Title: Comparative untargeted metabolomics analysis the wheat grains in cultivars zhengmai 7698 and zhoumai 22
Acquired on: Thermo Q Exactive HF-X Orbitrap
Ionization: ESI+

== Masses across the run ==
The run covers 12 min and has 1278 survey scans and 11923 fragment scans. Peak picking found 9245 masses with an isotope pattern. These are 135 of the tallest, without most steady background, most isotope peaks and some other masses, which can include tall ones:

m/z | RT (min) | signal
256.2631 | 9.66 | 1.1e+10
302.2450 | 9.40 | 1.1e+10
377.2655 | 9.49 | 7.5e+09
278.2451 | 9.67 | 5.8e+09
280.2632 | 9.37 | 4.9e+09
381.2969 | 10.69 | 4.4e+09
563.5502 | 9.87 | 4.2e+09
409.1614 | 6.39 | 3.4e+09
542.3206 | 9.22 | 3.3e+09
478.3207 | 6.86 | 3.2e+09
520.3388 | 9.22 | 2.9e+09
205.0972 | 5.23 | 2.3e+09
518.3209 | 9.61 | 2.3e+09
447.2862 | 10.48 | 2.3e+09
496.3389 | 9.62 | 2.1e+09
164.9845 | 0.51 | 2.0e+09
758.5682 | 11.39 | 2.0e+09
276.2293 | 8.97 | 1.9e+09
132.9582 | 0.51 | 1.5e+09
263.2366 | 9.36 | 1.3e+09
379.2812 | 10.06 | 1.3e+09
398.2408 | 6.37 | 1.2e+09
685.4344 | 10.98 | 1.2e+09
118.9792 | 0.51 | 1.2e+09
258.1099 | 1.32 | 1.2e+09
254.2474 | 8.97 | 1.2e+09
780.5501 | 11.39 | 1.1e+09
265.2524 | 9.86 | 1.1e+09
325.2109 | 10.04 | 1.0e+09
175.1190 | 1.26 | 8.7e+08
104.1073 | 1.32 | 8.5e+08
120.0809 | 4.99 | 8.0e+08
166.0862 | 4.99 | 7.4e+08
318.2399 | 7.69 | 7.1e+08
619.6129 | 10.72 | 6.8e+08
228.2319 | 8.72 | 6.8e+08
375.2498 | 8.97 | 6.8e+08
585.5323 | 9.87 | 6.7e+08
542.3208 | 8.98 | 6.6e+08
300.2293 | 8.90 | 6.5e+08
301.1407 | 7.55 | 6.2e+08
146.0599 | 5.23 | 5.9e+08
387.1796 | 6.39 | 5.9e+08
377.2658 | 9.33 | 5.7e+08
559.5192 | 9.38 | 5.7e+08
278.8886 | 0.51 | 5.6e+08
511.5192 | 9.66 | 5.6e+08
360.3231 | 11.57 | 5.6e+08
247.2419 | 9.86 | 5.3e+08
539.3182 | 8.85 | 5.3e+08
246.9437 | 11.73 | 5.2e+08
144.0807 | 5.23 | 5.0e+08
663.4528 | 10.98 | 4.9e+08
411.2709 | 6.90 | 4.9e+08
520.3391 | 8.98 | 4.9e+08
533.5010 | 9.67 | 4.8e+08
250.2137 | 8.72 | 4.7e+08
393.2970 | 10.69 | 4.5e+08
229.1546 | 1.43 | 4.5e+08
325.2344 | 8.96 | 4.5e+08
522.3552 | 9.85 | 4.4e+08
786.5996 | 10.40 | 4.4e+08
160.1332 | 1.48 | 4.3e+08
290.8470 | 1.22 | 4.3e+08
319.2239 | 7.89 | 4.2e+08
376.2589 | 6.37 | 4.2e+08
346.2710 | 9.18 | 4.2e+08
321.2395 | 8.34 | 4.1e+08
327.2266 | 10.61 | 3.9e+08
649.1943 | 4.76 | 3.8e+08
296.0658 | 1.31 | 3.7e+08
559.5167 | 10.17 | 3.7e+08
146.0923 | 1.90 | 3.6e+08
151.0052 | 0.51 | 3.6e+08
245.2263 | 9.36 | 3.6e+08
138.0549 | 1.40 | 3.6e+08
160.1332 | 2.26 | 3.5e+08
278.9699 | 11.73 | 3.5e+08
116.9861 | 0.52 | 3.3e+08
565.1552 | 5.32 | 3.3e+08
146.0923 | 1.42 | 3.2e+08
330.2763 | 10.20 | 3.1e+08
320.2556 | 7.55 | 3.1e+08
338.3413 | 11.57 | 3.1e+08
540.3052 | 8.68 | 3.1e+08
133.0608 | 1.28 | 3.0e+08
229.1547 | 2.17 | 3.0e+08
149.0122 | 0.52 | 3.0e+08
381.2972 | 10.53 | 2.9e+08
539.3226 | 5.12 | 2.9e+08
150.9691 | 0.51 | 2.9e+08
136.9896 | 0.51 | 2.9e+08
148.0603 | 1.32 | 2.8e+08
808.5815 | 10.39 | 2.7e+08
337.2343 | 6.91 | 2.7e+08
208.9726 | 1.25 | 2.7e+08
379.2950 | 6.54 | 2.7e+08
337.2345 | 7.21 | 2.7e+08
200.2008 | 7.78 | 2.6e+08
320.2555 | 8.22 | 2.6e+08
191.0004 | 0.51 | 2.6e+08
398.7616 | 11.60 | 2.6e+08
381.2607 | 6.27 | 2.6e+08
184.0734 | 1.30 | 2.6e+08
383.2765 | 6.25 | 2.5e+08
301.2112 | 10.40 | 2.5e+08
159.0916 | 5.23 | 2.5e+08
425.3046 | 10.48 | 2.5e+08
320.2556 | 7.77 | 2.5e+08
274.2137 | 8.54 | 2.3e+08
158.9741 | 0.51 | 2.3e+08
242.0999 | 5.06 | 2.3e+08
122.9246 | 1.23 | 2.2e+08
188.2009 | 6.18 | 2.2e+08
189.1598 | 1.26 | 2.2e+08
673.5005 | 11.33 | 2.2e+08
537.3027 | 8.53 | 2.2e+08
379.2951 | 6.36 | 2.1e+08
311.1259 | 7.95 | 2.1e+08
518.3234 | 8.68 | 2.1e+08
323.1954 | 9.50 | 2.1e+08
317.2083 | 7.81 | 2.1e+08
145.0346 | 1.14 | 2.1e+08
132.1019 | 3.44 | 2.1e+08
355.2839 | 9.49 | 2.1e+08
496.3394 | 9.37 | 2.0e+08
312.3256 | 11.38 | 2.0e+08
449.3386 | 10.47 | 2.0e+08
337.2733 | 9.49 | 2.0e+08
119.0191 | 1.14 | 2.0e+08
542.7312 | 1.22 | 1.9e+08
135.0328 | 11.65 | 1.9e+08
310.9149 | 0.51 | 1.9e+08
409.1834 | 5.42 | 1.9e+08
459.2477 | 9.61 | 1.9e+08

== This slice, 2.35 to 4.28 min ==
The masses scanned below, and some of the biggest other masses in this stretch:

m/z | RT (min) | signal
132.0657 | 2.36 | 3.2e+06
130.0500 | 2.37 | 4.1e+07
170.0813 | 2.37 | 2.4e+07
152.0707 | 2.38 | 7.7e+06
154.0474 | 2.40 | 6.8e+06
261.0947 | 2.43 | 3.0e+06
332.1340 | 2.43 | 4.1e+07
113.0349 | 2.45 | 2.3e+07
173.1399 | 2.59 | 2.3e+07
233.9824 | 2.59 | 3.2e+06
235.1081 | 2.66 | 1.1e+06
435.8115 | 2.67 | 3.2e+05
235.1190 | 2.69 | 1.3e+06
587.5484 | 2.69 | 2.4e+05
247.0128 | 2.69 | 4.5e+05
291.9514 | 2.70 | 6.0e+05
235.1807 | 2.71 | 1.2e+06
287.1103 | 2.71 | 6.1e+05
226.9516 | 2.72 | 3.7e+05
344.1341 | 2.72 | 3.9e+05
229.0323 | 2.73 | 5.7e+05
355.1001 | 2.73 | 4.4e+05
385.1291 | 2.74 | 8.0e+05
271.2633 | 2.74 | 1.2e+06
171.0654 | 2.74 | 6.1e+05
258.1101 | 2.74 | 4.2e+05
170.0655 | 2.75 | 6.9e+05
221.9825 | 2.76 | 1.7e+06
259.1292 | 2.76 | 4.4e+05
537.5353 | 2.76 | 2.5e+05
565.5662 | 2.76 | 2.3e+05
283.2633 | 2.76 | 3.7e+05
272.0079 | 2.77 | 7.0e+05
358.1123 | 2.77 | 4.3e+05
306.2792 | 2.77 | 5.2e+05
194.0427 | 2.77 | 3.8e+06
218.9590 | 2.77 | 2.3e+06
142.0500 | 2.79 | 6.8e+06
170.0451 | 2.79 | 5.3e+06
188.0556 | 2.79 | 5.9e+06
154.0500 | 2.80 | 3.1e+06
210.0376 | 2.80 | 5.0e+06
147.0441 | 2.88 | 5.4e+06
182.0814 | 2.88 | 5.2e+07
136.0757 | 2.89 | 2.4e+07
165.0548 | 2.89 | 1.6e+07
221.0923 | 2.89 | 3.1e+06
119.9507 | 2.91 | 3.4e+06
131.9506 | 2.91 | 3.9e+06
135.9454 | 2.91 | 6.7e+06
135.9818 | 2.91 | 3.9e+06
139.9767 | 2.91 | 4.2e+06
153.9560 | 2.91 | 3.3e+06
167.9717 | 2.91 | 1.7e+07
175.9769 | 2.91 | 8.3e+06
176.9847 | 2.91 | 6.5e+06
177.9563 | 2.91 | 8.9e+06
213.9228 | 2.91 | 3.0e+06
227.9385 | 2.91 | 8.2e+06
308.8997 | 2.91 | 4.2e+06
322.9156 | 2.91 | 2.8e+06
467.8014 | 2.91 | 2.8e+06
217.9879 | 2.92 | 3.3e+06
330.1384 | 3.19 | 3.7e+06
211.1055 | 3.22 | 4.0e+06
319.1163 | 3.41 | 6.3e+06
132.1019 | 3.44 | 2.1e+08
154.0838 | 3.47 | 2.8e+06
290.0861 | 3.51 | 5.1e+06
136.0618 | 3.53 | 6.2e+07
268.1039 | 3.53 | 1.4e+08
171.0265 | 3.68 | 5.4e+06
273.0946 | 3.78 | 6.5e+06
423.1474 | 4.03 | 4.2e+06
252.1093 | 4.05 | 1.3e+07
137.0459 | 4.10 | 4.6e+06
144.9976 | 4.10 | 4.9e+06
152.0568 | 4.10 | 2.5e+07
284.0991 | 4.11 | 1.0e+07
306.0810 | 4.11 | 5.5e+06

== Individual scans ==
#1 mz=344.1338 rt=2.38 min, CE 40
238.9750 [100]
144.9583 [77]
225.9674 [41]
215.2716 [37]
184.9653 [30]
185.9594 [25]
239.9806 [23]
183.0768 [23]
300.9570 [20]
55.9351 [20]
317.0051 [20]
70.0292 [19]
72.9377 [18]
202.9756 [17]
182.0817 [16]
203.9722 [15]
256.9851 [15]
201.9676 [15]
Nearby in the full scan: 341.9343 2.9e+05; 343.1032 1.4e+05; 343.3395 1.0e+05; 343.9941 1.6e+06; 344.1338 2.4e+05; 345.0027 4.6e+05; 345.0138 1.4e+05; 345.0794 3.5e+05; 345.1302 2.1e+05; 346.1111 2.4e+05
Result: Probably not a sample metabolite as such: iron adduct ion, FeC9H28N4O6+. The spectrum may be mixed.

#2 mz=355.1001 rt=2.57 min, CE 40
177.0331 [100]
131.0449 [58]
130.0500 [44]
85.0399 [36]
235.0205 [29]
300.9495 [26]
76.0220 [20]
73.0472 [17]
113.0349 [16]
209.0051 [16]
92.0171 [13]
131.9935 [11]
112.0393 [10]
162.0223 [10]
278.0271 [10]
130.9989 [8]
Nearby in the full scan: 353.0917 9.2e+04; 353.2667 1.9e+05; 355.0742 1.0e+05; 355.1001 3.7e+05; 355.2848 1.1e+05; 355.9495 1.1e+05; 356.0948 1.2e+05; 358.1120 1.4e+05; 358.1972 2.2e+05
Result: Formula candidates: C12H15N6O7+ 0.15; C12H23N2O6S2+ 0.08. Small ions: 130.0500 C5H8NO3+, 113.0349 C4H5N2O2+, 112.0393 C5H6NO2+, 85.0399 C3H5N2O+.

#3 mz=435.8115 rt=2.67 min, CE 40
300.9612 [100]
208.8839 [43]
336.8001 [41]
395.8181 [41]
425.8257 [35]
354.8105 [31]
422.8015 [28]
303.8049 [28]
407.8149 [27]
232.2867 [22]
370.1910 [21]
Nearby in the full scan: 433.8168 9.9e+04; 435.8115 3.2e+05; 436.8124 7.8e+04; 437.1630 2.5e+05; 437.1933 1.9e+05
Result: Likely inorganic or metal-containing ion.

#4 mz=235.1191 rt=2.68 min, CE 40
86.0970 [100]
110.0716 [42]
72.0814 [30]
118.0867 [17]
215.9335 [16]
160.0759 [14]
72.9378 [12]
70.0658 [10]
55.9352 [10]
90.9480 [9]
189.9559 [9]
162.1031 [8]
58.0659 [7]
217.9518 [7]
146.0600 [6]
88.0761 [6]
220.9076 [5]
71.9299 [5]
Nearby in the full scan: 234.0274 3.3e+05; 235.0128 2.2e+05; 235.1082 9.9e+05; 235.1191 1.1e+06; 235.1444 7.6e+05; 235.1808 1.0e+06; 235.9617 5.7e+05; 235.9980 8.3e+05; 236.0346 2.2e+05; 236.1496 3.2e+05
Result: Formula candidates: C11H15N4O2+ 0.51. If C11H15N4O2+: peaks explained: 162.1031 C9H12N3+, 160.0759 C10H10NO+, 146.0600 C9H8NO+, 118.0867 C5H12NO2+, 110.0716 C5H8N3+, 88.0761 C4H10NO+, 86.0970 C5H12N+, 72.0814 C4H10N+, 70.0658 C4H8N+, 58.0659 C3H8N+. The spectrum may be mixed.

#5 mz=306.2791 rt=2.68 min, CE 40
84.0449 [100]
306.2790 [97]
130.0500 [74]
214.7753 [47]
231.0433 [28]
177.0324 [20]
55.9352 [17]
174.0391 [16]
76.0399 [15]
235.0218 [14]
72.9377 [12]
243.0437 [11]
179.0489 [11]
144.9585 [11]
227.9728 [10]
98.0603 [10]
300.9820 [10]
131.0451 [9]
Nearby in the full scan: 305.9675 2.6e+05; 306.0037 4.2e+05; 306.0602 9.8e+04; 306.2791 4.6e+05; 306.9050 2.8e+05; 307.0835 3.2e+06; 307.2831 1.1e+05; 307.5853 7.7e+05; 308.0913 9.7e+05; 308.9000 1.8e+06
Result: Ion formula probably C20H36NO+. A better scan would help confirm this. Some main peaks are unassigned, so the spectrum may be mixed. The spectrum may be mixed.

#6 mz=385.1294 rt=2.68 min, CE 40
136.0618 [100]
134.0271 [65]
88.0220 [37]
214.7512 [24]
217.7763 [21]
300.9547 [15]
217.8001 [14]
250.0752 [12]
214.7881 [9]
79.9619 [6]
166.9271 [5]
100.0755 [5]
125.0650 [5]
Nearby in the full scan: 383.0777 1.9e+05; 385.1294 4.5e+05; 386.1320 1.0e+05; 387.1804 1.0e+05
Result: [M+H]+ of C14H20N6O5S, probably S-adenosylhomocysteine, Nc1ncnc2c1ncn2C1OC(CSCCC(N)C(=O)O)C(O)C1O. Class: 5'-deoxyribonucleosides.
Fragment ions:
  m/z 136.0618 C5H6N5+ protonated adenine
  m/z 134.0271 C4H8NO2S+ (piece *SCCC(N)C(=O)O)
  m/z 100.0755 C5H10NO+
  m/z 88.0220 C3H6NS+
Chance of each structure for C14H20N6O5S [M+H]+:
  S-adenosylhomocysteine, Nc1ncnc2c1ncn2C1OC(CSCCC(N)C(=O)O)C(O)C1O, p=0.87
  not listed, p=0.13

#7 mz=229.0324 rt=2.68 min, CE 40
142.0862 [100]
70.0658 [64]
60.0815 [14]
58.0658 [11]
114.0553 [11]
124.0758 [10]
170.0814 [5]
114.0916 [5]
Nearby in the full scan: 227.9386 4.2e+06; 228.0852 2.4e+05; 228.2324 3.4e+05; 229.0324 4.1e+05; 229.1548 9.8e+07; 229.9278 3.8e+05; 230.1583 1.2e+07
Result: No confident match or formula. The spectrum may be mixed.

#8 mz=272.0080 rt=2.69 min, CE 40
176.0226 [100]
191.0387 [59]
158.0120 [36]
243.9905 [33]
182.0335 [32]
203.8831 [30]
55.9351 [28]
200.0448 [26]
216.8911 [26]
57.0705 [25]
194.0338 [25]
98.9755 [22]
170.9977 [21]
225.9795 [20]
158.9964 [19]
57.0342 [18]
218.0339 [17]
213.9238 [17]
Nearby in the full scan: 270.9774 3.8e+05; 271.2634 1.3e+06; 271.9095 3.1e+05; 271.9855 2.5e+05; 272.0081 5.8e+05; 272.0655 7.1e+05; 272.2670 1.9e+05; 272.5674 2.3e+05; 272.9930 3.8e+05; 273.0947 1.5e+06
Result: Small ions: 57.0705 C4H9+, 57.0342 C3H5O+. The spectrum may be mixed.

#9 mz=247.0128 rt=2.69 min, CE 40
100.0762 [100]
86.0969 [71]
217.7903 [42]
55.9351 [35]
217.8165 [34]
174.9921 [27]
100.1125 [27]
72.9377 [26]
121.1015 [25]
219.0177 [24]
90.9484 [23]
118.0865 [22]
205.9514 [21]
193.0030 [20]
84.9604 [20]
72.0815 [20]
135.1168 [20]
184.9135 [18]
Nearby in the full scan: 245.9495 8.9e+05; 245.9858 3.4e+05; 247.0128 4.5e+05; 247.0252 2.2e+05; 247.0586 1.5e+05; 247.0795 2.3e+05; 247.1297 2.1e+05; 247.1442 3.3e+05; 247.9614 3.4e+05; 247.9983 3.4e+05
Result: No annotation. The spectrum may be mixed.

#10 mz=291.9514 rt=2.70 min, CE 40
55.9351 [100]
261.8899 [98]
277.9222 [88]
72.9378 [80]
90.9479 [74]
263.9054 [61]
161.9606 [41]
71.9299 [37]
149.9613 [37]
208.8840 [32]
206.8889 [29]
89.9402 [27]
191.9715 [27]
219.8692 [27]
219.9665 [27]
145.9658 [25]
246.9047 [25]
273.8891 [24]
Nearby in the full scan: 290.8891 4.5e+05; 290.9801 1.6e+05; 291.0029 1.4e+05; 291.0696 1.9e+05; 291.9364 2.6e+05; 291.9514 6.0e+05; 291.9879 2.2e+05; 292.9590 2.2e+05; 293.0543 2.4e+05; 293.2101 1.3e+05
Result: Likely inorganic or metal-containing ion.

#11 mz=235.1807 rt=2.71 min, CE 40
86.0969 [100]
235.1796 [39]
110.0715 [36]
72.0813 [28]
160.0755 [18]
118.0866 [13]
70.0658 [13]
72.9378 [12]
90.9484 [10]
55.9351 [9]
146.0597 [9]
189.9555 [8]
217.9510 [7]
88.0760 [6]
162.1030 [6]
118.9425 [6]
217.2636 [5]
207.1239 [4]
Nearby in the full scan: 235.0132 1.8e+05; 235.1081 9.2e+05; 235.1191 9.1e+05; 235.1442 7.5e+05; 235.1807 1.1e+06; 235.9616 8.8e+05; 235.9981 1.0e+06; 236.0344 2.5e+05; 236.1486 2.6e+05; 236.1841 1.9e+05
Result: Likely formula C14H22N2O ([M+H]+, ion C14H23N2O+). Class: Carboxylic acids and derivatives. The spectrum may be mixed.
Fragment ions:
  m/z 235.1796 C14H23N2O+ precursor
  m/z 88.0760 C4H10NO+ (loss of C10H13N)
  m/z 86.0969 C5H12N+ (loss of C9H11NO)
  m/z 72.0813 C4H10N+ (loss of C10H13NO)
  m/z 70.0658 C4H8N+ (loss of C10H15NO)

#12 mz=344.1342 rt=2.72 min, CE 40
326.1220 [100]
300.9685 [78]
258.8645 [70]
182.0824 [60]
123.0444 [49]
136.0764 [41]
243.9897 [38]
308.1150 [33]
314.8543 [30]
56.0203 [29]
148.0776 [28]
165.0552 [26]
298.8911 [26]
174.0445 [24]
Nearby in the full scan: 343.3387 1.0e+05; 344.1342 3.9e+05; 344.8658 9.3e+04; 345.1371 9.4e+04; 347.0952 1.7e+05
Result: Ion formula probably C15H22NO8+. A better scan would help confirm this.

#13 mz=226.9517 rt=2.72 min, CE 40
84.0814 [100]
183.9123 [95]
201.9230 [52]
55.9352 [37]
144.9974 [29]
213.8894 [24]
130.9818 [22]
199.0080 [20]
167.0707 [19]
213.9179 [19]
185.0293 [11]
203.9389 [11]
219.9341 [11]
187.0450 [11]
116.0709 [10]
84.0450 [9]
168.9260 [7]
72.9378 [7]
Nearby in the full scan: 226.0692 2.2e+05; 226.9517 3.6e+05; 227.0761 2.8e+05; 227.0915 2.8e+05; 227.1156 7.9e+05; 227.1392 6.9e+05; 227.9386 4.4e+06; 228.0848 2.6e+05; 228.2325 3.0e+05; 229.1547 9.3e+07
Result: Likely salt cluster ion. The spectrum may be mixed.

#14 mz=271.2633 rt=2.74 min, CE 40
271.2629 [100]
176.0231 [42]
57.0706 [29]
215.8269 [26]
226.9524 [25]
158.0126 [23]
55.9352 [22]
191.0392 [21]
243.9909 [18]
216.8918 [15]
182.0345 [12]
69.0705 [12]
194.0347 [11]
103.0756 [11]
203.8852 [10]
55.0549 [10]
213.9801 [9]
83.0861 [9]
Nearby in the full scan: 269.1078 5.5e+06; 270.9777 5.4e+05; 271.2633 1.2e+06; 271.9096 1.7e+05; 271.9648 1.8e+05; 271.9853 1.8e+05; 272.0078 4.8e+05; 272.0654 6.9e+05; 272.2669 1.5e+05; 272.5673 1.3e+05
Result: Likely formula C17H34O2 ([M+H]+, ion C17H35O2+). Some main peaks are unassigned, so the spectrum may be mixed. The spectrum may be mixed.

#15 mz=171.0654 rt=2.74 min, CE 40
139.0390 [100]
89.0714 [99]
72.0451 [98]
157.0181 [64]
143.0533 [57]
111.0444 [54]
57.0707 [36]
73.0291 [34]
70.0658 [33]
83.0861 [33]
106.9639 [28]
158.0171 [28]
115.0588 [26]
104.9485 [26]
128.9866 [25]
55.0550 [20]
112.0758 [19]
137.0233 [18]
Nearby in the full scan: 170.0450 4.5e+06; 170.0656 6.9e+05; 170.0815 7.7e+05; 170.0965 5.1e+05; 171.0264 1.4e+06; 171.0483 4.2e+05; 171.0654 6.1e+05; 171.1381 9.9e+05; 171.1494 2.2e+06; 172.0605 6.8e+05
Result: Neutral losses: CH4O to 139.0390, C2H4O2 to 111.0444. Small ions: 111.0444 C6H7O2+, 89.0714 C3H9N2O+, 83.0861 C6H11+, 73.0291 C3H5O2+, 57.0707 C4H9+, 55.0550 C4H7+. The spectrum may be mixed.

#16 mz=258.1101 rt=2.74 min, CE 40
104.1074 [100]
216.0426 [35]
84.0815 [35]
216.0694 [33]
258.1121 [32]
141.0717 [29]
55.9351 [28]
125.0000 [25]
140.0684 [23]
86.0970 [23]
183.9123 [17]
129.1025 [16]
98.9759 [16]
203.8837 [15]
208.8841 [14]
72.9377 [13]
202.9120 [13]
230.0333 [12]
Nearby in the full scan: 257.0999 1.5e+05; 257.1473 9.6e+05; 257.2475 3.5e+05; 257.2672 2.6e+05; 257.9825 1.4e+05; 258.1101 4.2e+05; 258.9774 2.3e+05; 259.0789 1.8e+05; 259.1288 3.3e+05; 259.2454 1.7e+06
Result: Ion formula probably C8H21NO6P+. Some main peaks are unassigned, so the spectrum may be mixed. The spectrum may be mixed.

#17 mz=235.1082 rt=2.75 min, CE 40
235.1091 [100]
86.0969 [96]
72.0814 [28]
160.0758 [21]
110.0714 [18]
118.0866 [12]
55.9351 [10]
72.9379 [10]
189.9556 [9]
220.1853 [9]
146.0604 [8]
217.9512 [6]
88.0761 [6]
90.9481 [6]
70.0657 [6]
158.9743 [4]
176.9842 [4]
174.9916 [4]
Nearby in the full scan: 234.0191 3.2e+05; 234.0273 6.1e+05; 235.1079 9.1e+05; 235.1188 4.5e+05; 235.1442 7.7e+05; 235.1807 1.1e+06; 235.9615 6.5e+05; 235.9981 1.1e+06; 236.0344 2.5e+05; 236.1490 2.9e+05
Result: Ion formula probably C12H15N2O3+. A better scan would help confirm this. The spectrum may be mixed.

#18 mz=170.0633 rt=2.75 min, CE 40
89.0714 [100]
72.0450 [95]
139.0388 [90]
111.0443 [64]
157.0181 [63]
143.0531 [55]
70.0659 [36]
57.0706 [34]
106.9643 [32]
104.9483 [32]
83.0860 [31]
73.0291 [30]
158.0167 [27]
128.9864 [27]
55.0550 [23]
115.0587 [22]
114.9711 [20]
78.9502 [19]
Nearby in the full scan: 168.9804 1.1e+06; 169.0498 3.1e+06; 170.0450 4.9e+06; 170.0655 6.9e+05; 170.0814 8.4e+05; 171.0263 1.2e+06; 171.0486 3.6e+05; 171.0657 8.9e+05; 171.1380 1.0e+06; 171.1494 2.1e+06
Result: Neutral losses: HCN to 143.0531. Small ions: 83.0860 C6H11+, 72.0450 C3H6NO+, 70.0659 C4H8N+, 57.0706 C4H9+, 55.0550 C4H7+. The spectrum may be mixed.

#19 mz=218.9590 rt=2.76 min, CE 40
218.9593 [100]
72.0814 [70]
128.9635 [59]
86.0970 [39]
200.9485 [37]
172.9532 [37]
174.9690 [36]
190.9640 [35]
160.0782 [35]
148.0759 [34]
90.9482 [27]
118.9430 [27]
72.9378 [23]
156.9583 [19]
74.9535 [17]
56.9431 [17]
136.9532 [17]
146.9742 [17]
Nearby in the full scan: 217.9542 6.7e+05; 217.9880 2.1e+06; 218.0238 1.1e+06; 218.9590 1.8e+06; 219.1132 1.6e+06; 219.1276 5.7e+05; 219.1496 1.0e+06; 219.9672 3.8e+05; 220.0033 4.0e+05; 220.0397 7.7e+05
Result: Likely inorganic or metal-containing ion. The spectrum may be mixed.

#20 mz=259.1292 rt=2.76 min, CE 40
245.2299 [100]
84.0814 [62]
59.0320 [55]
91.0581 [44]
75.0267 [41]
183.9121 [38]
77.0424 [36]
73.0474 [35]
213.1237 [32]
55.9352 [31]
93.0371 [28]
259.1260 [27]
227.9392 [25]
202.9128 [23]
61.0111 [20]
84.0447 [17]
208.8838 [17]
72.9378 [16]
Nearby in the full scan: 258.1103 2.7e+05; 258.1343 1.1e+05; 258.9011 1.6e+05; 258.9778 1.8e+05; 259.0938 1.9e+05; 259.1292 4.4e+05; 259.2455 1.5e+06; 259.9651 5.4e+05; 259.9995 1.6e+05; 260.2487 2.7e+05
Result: Ion formula probably C11H19N2O5+. This spectrum alone may not be enough to confirm it. Some main peaks are unassigned, so the spectrum may be mixed. The spectrum may be mixed.

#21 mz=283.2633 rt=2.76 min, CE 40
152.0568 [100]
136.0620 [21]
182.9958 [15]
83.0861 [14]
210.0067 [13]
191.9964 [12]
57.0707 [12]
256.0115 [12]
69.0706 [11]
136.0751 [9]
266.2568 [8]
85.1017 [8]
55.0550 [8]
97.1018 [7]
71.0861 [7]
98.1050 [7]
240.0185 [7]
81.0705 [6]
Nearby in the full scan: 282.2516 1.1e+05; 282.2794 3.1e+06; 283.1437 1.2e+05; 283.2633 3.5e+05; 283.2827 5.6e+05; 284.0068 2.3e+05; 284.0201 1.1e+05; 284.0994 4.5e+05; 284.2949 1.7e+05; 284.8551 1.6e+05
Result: Ion formula probably C18H35O2+. A better scan would help confirm this. Some main peaks are unassigned, so the spectrum may be mixed. The spectrum may be mixed.

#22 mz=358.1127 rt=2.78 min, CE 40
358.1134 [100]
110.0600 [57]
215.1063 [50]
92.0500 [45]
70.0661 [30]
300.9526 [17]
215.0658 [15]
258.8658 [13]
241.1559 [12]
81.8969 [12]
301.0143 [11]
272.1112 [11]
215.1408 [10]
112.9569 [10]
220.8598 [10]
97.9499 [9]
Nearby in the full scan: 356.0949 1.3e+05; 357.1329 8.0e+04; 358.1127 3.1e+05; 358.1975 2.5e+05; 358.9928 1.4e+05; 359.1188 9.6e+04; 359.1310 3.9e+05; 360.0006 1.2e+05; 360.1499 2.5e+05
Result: Formula candidates: C15H20NO9+ 0.61. Small ions: 92.0500 C6H6N+, 70.0661 C4H8N+.

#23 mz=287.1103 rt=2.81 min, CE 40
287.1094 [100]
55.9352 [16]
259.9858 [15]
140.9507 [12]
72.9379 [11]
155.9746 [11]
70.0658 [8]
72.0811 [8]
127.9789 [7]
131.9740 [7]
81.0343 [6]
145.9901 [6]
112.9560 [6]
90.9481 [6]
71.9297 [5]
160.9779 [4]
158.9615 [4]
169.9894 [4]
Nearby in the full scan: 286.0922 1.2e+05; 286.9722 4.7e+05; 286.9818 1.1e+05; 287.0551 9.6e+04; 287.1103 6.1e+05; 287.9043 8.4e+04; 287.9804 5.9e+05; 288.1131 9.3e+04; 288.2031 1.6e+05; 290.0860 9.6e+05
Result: Small ions: 81.0343 C5H5O+, 72.0811 C4H10N+, 70.0658 C4H8N+. The spectrum may be mixed.

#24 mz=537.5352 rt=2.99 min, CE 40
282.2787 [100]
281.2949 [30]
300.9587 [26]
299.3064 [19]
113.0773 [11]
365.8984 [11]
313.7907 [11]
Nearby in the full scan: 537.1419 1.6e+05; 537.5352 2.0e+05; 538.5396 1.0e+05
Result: [M+H]+ of C34H68N2O2; a weak lead is N-[2-(hexadecanoylamino)ethyl]hexadecanamide, CCCCCCCCCCCCCCCC(=O)NCCNC(=O)CCCCCCCCCCCCCCC or something close to it. Class: Fatty Acyls.
Fragment ions:
  m/z 299.3064 C18H39N2O+
  m/z 282.2787 C18H36NO+
  m/z 281.2949 C18H37N2+
Chance of each structure for C34H68N2O2 [M+H]+:
  N-[2-(hexadecanoylamino)ethyl]hexadecanamide, CCCCCCCCCCCCCCCC(=O)NCCNC(=O)CCCCCCCCCCCCCCC, p=0.41
  2-hexyl-N-[2-(2-hexyldecanoylamino)ethyl]decanamide, CCCCCCCCC(CCCCCC)C(=O)NCCNC(=O)C(CCCCCC)CCCCCCCC, p=0.04
  not listed, p=0.55

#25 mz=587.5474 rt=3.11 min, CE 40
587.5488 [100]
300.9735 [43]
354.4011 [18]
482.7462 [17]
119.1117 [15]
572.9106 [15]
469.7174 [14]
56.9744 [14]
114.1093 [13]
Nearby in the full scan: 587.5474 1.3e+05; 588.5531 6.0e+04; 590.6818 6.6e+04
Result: Likely inorganic or metal-containing ion.

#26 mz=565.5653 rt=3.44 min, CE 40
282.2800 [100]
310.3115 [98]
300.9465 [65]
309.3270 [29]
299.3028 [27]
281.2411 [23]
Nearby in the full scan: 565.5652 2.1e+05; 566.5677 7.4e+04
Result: Likely formula C36H72N2O2 ([M+H]+, ion C36H73N2O2+).
Fragment ions:
  m/z 310.3115 C20H40NO+
  m/z 309.3270 C20H41N2+
  m/z 282.2800 C18H36NO+

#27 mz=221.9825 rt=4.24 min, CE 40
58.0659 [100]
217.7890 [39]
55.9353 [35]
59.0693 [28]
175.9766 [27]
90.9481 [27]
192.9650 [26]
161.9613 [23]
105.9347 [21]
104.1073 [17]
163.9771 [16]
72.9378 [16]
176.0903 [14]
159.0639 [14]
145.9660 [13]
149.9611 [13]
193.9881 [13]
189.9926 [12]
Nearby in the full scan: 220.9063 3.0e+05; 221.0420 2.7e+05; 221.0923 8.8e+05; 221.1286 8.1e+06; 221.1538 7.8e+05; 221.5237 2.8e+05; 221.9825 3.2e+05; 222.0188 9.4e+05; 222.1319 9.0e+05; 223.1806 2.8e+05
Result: Likely inorganic or metal-containing ion. The spectrum may be mixed.

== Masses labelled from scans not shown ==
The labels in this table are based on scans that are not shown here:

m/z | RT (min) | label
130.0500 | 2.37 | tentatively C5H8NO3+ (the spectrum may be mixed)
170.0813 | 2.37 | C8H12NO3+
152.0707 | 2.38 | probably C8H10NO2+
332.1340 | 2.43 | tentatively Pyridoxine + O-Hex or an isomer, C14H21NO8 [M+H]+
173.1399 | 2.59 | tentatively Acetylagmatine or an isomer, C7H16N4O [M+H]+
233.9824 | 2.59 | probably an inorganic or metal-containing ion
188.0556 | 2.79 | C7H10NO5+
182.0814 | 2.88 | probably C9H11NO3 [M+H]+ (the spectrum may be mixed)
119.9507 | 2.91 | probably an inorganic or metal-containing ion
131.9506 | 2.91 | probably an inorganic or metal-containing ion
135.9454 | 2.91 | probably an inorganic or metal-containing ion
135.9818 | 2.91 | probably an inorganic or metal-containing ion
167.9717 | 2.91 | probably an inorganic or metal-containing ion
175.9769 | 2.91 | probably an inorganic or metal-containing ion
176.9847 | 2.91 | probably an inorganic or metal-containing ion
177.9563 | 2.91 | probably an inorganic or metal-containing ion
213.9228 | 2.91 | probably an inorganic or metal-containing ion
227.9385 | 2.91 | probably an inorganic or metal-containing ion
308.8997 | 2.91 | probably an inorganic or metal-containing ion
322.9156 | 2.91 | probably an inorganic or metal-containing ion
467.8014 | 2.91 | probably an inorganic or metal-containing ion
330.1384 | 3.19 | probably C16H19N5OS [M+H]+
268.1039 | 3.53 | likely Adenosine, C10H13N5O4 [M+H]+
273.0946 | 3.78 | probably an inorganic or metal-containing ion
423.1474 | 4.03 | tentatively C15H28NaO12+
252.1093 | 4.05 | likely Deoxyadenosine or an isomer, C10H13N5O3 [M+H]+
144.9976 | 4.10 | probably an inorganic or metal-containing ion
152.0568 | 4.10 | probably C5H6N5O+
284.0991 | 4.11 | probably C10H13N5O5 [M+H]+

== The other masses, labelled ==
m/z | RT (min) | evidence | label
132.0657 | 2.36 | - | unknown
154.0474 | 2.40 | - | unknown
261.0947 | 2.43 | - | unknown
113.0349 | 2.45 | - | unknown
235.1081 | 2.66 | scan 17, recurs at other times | tentatively C12H15N2O3+ (the spectrum may be mixed) (perhaps background, or a peak's tail)
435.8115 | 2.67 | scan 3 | probably an inorganic or metal-containing ion
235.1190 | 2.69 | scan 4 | unknown
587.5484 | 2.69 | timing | probably [M+Na]+ of the molecule that gives 565.5662 (C36H72N2O2)
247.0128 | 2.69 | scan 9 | unknown
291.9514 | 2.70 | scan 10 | probably an inorganic or metal-containing ion
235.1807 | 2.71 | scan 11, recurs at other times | probably C14H22N2O [M+H]+ (the spectrum may be mixed) (perhaps background, or a peak's tail)
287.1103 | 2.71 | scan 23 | unknown
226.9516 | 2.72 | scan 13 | probably a salt cluster ion
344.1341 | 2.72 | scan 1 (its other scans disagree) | probably an iron adduct ion
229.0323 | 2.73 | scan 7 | unknown
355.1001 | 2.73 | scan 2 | unknown
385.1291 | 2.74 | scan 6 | likely S-adenosylhomocysteine, C14H20N6O5S [M+H]+
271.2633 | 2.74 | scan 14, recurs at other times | probably C17H34O2 [M+H]+ (the spectrum may be mixed) (perhaps background, or a peak's tail)
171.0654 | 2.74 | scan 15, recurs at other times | unknown (perhaps background, or a peak's tail)
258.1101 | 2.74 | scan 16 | tentatively C8H21NO6P+ (the spectrum may be mixed)
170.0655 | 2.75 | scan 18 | unknown
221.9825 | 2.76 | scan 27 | probably an inorganic or metal-containing ion
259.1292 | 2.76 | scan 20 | tentatively C11H19N2O5+ (the spectrum may be mixed)
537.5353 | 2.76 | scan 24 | tentatively N-[2-(hexadecanoylamino)ethyl]hexadecanamide or an isomer, C34H68N2O2 [M+H]+, usually a lab contaminant
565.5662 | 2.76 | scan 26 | probably C36H72N2O2 [M+H]+
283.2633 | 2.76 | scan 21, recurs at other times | tentatively C18H35O2+ (the spectrum may be mixed) (perhaps background, or a peak's tail)
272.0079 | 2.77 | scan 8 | unknown
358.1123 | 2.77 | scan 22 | unknown
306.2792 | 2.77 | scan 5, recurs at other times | tentatively C20H36NO+ (the spectrum may be mixed) (perhaps background, or a peak's tail)
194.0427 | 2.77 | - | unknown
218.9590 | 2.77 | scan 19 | probably an inorganic or metal-containing ion
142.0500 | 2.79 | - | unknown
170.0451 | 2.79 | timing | probably [M+H-H2O]+ of the molecule that gives 188.0556 (C7H9NO5)
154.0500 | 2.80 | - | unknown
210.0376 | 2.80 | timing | probably [M+Na]+ of the molecule that gives 188.0556 (C7H9NO5)
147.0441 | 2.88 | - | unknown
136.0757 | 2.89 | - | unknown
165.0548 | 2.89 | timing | probably [M+H-NH3]+ of the molecule that gives 182.0814 (C9H11NO3)
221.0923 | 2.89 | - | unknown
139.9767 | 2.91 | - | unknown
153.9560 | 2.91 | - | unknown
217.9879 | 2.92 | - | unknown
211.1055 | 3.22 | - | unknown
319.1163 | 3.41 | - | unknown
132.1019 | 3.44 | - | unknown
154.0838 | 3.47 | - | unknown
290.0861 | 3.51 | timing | probably [M+Na]+ of the molecule that gives 268.1039 (likely Adenosine)
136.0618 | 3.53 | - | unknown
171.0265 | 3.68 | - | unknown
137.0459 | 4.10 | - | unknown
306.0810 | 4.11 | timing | probably [M+Na]+ of the molecule that gives 284.0991 (C10H13N5O5)

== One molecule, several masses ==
- At 2.76 min, 2 masses probably come from one molecule, C36H72N2O2: 565.5662 [M+H]+ and 587.5484 [M+Na]+.
- At 2.79 min, 3 masses probably come from one molecule, C7H9NO5: 188.0556 [M+H]+, 210.0376 [M+Na]+ and 170.0451 [M+H-H2O]+.
- At 2.88 min, 2 masses probably come from one molecule, C9H11NO3: 182.0814 [M+H]+ and 165.0548 [M+H-NH3]+.
- At 3.53 min, 2 masses probably come from one molecule, likely Adenosine (C10H13N5O4): 268.1039 [M+H]+ and 290.0861 [M+Na]+.
- At 4.11 min, 2 masses probably come from one molecule, C10H13N5O5: 284.0991 [M+H]+ and 306.0810 [M+Na]+.